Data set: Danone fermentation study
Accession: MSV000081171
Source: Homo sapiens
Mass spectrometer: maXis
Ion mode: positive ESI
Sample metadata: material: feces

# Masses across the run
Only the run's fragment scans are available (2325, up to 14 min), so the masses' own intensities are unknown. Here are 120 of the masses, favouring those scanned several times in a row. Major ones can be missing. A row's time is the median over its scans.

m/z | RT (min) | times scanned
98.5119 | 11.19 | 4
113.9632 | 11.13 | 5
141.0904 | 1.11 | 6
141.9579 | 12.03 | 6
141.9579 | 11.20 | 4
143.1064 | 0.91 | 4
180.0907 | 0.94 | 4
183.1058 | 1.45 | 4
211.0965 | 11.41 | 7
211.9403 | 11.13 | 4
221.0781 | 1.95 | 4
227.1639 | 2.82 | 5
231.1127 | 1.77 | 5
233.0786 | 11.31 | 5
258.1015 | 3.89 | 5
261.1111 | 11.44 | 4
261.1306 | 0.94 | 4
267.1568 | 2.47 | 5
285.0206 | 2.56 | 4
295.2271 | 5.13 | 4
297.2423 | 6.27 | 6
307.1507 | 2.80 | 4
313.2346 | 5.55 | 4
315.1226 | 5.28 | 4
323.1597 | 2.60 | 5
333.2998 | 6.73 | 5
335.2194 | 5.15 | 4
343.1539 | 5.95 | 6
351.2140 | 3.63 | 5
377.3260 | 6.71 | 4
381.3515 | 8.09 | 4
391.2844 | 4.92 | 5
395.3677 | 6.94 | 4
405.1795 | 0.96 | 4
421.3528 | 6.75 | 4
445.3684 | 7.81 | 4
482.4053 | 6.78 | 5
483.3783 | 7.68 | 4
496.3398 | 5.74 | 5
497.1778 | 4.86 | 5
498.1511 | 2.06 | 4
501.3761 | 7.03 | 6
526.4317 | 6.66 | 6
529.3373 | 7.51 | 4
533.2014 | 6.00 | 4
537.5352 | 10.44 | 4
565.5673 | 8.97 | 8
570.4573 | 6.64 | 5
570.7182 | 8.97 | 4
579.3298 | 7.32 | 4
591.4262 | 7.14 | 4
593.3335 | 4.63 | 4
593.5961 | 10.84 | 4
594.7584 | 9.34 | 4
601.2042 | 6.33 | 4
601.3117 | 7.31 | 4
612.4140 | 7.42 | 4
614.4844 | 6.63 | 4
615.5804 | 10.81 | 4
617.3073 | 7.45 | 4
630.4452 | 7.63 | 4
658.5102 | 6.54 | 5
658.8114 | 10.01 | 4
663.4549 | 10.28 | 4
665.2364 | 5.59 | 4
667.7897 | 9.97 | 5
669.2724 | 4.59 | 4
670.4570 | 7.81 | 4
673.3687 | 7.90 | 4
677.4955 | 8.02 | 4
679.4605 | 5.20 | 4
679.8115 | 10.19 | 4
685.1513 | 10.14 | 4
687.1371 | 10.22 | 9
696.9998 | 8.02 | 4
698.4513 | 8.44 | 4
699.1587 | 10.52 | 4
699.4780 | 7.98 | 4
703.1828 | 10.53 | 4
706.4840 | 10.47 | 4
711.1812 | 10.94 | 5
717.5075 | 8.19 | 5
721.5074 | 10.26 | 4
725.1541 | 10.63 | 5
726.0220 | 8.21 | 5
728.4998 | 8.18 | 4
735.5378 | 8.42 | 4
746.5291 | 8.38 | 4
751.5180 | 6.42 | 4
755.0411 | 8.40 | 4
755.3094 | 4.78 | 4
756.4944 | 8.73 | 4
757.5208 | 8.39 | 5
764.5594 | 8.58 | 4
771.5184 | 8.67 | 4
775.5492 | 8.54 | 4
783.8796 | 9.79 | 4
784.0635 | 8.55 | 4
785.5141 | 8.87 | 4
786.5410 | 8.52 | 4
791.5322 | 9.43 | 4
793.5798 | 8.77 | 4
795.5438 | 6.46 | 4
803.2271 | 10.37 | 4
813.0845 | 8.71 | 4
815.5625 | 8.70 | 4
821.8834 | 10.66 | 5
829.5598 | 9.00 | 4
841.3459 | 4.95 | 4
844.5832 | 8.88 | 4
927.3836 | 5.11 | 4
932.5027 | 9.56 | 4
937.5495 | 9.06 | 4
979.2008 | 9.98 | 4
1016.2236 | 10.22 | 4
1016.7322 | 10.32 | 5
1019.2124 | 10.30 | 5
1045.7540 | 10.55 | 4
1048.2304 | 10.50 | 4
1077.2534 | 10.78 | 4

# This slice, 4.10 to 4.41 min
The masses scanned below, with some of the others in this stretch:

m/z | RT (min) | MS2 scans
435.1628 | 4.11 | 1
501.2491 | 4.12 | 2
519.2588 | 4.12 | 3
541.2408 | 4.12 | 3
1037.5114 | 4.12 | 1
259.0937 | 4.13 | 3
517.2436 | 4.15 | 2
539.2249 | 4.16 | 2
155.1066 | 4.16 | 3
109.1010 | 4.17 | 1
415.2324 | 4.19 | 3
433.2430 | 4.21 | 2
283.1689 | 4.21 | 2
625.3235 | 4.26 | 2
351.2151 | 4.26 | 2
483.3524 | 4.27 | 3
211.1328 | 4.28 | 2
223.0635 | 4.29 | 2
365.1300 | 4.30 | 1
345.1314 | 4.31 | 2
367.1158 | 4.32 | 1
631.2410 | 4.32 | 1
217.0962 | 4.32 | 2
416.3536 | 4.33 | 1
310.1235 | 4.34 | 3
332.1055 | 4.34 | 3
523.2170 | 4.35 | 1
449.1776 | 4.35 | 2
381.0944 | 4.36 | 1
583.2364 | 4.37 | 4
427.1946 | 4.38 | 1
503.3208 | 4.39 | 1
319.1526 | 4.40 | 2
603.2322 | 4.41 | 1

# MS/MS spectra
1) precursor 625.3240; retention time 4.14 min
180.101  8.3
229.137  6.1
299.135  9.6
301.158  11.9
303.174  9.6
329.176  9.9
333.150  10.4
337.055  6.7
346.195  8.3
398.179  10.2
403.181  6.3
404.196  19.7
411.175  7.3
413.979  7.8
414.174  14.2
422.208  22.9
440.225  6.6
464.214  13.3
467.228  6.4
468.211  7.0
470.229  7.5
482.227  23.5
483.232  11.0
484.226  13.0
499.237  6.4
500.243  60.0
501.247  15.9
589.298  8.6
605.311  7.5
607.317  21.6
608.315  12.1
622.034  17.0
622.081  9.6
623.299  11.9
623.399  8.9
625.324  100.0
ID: Candidate ion formulas, none certain: C36H46N2NaO6+ 0.16. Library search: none.

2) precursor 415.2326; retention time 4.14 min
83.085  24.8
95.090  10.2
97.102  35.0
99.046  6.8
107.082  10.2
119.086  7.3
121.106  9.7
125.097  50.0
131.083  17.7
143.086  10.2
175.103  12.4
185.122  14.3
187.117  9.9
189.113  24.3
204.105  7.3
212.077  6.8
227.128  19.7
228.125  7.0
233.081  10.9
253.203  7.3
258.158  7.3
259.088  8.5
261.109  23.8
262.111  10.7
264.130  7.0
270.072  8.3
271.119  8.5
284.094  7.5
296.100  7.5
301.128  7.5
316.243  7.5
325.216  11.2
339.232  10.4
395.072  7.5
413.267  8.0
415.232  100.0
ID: The ion is C21H35O8+. This scan alone may not settle the call.

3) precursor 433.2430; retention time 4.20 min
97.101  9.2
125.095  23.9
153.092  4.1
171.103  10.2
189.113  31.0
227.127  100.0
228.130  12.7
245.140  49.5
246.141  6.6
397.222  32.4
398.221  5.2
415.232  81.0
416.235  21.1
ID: Tentative composition C21H37O9+.
Peak formulas, by exact mass: m/z 415.232 C21H35O8+ loss of H2O; m/z 397.222 C21H33O7+ loss of 2 H2O; m/z 227.127 C12H19O4+; m/z 125.095 C8H13O+; m/z 97.101 C7H13+

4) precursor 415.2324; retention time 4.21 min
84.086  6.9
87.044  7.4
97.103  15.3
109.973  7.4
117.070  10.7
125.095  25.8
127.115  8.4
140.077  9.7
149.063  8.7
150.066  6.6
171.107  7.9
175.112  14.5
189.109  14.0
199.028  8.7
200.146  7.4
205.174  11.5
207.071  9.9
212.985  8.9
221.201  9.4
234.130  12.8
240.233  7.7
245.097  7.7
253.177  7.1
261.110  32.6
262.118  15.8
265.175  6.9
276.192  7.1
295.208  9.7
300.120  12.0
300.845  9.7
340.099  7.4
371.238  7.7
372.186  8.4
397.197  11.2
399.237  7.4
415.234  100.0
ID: The ion is C21H35O8+. This scan alone may not settle the call.

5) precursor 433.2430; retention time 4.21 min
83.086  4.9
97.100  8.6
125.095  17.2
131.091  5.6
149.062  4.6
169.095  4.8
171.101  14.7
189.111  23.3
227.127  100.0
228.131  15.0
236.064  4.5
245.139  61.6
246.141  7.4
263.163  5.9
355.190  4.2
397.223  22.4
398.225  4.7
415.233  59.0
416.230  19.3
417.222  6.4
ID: Tentative composition C21H37O9+.
Peak formulas, by exact mass: m/z 415.233 C21H35O8+ loss of H2O; m/z 397.223 C21H33O7+ loss of 2 H2O; m/z 245.139 C12H21O5+; m/z 227.127 C12H19O4+; m/z 189.111 C9H17O4+; m/z 171.101 C9H15O3+; m/z 125.095 C8H13O+; m/z 97.100 C7H13+; m/z 83.086 C6H11+

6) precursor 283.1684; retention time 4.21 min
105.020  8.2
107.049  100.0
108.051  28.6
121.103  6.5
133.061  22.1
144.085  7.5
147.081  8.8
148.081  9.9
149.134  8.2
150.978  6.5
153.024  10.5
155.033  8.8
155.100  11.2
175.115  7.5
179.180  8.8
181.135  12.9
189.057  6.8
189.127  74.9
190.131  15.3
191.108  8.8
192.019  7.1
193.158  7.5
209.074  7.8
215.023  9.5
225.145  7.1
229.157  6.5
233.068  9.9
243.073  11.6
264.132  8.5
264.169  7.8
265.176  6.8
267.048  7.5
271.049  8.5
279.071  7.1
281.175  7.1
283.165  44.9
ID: Tentative composition C19H23O2+. Estimated probability 0.82.
Peak formulas, by exact mass: m/z 189.127 C13H17O+ loss of C6H6O; m/z 147.081 C10H11O+; m/z 107.049 C7H7O+

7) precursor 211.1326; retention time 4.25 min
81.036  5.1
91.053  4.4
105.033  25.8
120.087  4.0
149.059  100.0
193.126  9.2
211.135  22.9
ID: C12H19O3+; most likely C12H18O3 as [M+H]+. No structure assigned. This scan alone may not settle the call. Estimated probability 0.79.
Peak formulas, by exact mass: m/z 211.135 precursor; m/z 149.059 C9H9O2+; m/z 105.033 C7H5O+

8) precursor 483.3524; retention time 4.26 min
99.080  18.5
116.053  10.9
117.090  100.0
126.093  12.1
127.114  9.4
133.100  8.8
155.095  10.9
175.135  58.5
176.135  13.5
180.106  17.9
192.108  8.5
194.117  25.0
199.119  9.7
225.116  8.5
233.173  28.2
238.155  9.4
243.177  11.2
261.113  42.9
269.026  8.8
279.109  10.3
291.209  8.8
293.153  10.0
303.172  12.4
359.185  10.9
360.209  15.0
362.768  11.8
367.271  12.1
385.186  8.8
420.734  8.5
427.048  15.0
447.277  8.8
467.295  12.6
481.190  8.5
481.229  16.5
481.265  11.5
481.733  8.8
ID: Tentative composition C24H51O9+. Some main peaks are unassigned, so the spectrum may be mixed.

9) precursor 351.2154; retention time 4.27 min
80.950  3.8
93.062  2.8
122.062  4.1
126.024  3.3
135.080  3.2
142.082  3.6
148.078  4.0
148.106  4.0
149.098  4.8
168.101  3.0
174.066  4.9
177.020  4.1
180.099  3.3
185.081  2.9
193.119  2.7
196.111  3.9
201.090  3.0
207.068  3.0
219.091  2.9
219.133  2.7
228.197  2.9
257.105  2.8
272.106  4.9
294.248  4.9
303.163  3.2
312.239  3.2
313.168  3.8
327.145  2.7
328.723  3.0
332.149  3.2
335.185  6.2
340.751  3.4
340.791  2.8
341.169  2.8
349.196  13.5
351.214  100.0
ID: Tentative composition C20H31O5+. This scan alone may not settle the call.

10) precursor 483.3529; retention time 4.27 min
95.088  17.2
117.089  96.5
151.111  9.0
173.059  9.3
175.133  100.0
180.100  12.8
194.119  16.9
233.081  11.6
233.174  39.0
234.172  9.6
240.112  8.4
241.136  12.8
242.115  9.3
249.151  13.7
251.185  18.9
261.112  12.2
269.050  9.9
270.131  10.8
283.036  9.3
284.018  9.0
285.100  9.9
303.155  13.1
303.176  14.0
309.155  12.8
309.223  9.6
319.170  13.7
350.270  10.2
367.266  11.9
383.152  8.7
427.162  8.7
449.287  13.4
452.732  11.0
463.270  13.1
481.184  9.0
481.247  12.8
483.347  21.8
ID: Likely PPG (8), CC(O)COC(C)COC(C)COC(C)COC(C)COC(C)COC(C)COC(C)CO (C24H50O9, [M+H]+). Some main peaks are unassigned, so the spectrum may be mixed.

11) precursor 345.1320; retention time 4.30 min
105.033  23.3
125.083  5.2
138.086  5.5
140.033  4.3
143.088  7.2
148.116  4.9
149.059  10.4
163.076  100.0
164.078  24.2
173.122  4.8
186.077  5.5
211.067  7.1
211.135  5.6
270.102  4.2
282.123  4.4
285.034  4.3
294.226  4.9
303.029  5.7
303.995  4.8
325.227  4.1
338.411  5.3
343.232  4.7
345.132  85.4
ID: Tentative composition C19H21O6+.

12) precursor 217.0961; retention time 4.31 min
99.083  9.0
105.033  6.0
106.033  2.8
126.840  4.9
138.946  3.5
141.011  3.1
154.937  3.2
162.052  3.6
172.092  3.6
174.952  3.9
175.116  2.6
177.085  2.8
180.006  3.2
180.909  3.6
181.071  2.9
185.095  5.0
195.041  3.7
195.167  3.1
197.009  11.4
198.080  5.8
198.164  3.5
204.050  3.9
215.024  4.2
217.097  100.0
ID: Tentative composition C12H13N2O2+. This scan alone may not settle the call.

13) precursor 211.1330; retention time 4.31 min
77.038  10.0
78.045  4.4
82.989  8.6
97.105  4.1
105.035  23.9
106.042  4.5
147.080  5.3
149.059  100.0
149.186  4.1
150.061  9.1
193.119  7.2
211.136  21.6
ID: The ion is C12H19O3+. Estimated probability 0.97.
Peak formulas, by exact mass: m/z 149.059 C9H9O2+; m/z 147.080 C10H11O+; m/z 77.038 C6H5+

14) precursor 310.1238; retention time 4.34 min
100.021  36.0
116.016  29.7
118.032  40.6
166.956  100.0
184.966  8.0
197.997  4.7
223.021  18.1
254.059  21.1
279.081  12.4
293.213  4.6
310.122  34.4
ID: C12H25NO4PS+; most likely C12H24NO4PS as [M+H]+. No structure assigned. Estimated probability 0.83.
Peak formulas, by exact mass: m/z 310.122 precursor; m/z 279.081 C11H20O4PS+ loss of CH5N; m/z 254.059 C8H17NO4PS+ loss of C4H8; m/z 197.997 C4H9NO4PS+; m/z 166.956 C3H4O4PS+; m/z 118.032 C4H8NOS+; m/z 116.016 C4H6NOS+; m/z 100.021 C4H6NS+

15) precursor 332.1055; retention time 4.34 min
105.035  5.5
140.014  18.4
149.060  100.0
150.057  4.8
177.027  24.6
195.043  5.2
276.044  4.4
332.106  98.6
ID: Comes out with scan 14, and the two masses fit one molecule, C12H24NO4PS, as [M+H]+ there and [M+Na]+ here. From this scan alone: Tentative composition C18H19ClNO3+. This scan alone may not settle the call. Estimated probability 0.77.
Peak formulas, by exact mass: m/z 332.106 precursor; m/z 195.043 C13H7O2+; m/z 149.060 C9H9O2+

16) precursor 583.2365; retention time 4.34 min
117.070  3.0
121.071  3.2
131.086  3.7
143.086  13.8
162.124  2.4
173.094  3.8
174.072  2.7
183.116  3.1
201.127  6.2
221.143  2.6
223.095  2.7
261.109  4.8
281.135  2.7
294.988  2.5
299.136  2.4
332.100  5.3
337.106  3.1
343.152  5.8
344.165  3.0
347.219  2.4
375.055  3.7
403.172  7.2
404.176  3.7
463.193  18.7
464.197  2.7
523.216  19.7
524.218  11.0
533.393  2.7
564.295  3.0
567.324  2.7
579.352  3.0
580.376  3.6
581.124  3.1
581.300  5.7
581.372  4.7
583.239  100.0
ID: Tentative composition C26H40NaO13+. Estimated probability 0.83.
Peak formulas, by exact mass: m/z 583.239 precursor; m/z 403.172 C20H28NaO7+; m/z 347.219 C19H32NaO4+; m/z 343.152 C18H24NaO5+; m/z 281.135 C13H22NaO5+; m/z 261.109 C13H18NaO4+; m/z 223.095 C12H15O4+; m/z 201.127 C14H17O+; m/z 183.116 C14H15+; m/z 173.094 C10H14NaO+; m/z 143.086 C11H11+; m/z 117.070 C9H9+

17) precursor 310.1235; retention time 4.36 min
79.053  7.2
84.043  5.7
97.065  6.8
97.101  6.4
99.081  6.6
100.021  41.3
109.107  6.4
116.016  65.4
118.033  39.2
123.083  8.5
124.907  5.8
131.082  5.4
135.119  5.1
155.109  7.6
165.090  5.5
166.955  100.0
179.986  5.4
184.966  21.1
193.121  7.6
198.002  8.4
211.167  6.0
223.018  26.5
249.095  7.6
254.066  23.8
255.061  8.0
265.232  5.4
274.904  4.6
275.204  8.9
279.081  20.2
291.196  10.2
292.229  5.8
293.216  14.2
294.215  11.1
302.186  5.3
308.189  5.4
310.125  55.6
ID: Neutral losses: CH5N to 279.081. Fragments with one fitting formula: 99.081 C6H11O+, 97.101 C7H13+, 97.065 C6H9O+, 84.043 C4H6NO+. No confident formula. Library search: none.

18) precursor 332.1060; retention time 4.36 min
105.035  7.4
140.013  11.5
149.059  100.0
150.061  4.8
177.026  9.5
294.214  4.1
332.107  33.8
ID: Comes out with scan 14, and together they fit one molecule, C12H24NO4PS, as [M+H]+ there and [M+Na]+ here. Without that clue: C18H19ClNO3+; most likely C18H18ClNO3 as [M+H]+. No structure assigned. This scan alone may not settle the call. Estimated probability 0.73.
Peak formulas, by exact mass: m/z 332.107 precursor; m/z 149.059 C9H9O2+

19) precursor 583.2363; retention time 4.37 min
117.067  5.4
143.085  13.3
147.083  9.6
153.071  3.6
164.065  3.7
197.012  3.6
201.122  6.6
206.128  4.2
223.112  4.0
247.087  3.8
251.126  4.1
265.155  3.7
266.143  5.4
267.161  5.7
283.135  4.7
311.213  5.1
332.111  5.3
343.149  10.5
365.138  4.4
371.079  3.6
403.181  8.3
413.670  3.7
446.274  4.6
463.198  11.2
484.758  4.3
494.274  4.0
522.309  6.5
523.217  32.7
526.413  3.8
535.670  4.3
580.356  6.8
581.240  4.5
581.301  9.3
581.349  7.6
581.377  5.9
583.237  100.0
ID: The ion is C26H40NaO13+. This scan alone may not settle the call.

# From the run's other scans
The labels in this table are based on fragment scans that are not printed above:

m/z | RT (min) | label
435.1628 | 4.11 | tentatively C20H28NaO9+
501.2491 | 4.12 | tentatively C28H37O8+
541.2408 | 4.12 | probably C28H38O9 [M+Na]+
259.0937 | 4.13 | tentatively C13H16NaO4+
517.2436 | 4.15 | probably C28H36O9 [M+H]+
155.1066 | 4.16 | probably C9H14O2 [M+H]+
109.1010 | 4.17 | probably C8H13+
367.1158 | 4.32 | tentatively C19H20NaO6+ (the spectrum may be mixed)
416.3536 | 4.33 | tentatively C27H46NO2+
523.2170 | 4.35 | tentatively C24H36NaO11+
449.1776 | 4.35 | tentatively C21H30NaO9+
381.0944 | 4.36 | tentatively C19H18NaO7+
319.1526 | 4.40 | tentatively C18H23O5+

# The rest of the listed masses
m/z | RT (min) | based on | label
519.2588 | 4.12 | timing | probably [M+H]+ of the molecule that gives 541.2408 (C28H38O9)
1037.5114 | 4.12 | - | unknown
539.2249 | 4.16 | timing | probably [M+Na]+ of the molecule that gives 517.2436 (C28H36O9)
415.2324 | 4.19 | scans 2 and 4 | probably C21H35O8+
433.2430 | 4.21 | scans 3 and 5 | tentatively C21H37O9+
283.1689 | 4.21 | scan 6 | tentatively C19H23O2+
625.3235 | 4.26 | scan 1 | unknown
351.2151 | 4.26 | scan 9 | tentatively C20H31O5+
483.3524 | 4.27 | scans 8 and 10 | likely PPG (8), C24H50O9 [M+H]+ (the spectrum may be mixed), usually a lab contaminant
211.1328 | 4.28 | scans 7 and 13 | probably C12H18O3 [M+H]+
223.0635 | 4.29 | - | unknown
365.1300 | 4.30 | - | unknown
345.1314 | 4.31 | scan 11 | tentatively C19H21O6+
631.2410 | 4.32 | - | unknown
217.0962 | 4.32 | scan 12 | tentatively C12H13N2O2+
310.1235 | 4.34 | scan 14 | probably C12H24NO4PS [M+H]+
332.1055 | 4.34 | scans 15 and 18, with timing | probably C18H18ClNO3 [M+H]+, though it may just be [M+Na]+ of the molecule that gives 310.1235 (C12H24NO4PS)
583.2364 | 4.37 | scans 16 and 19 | tentatively C26H40NaO13+
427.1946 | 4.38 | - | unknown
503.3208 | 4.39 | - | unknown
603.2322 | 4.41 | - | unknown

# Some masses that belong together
- At 4.12 min, 2 masses probably come from one molecule, C28H38O9: 541.2408 [M+Na]+ and 519.2588 [M+H]+.
- At 4.15 min, 2 masses probably come from one molecule, C28H36O9: 517.2436 [M+H]+ and 539.2249 [M+Na]+.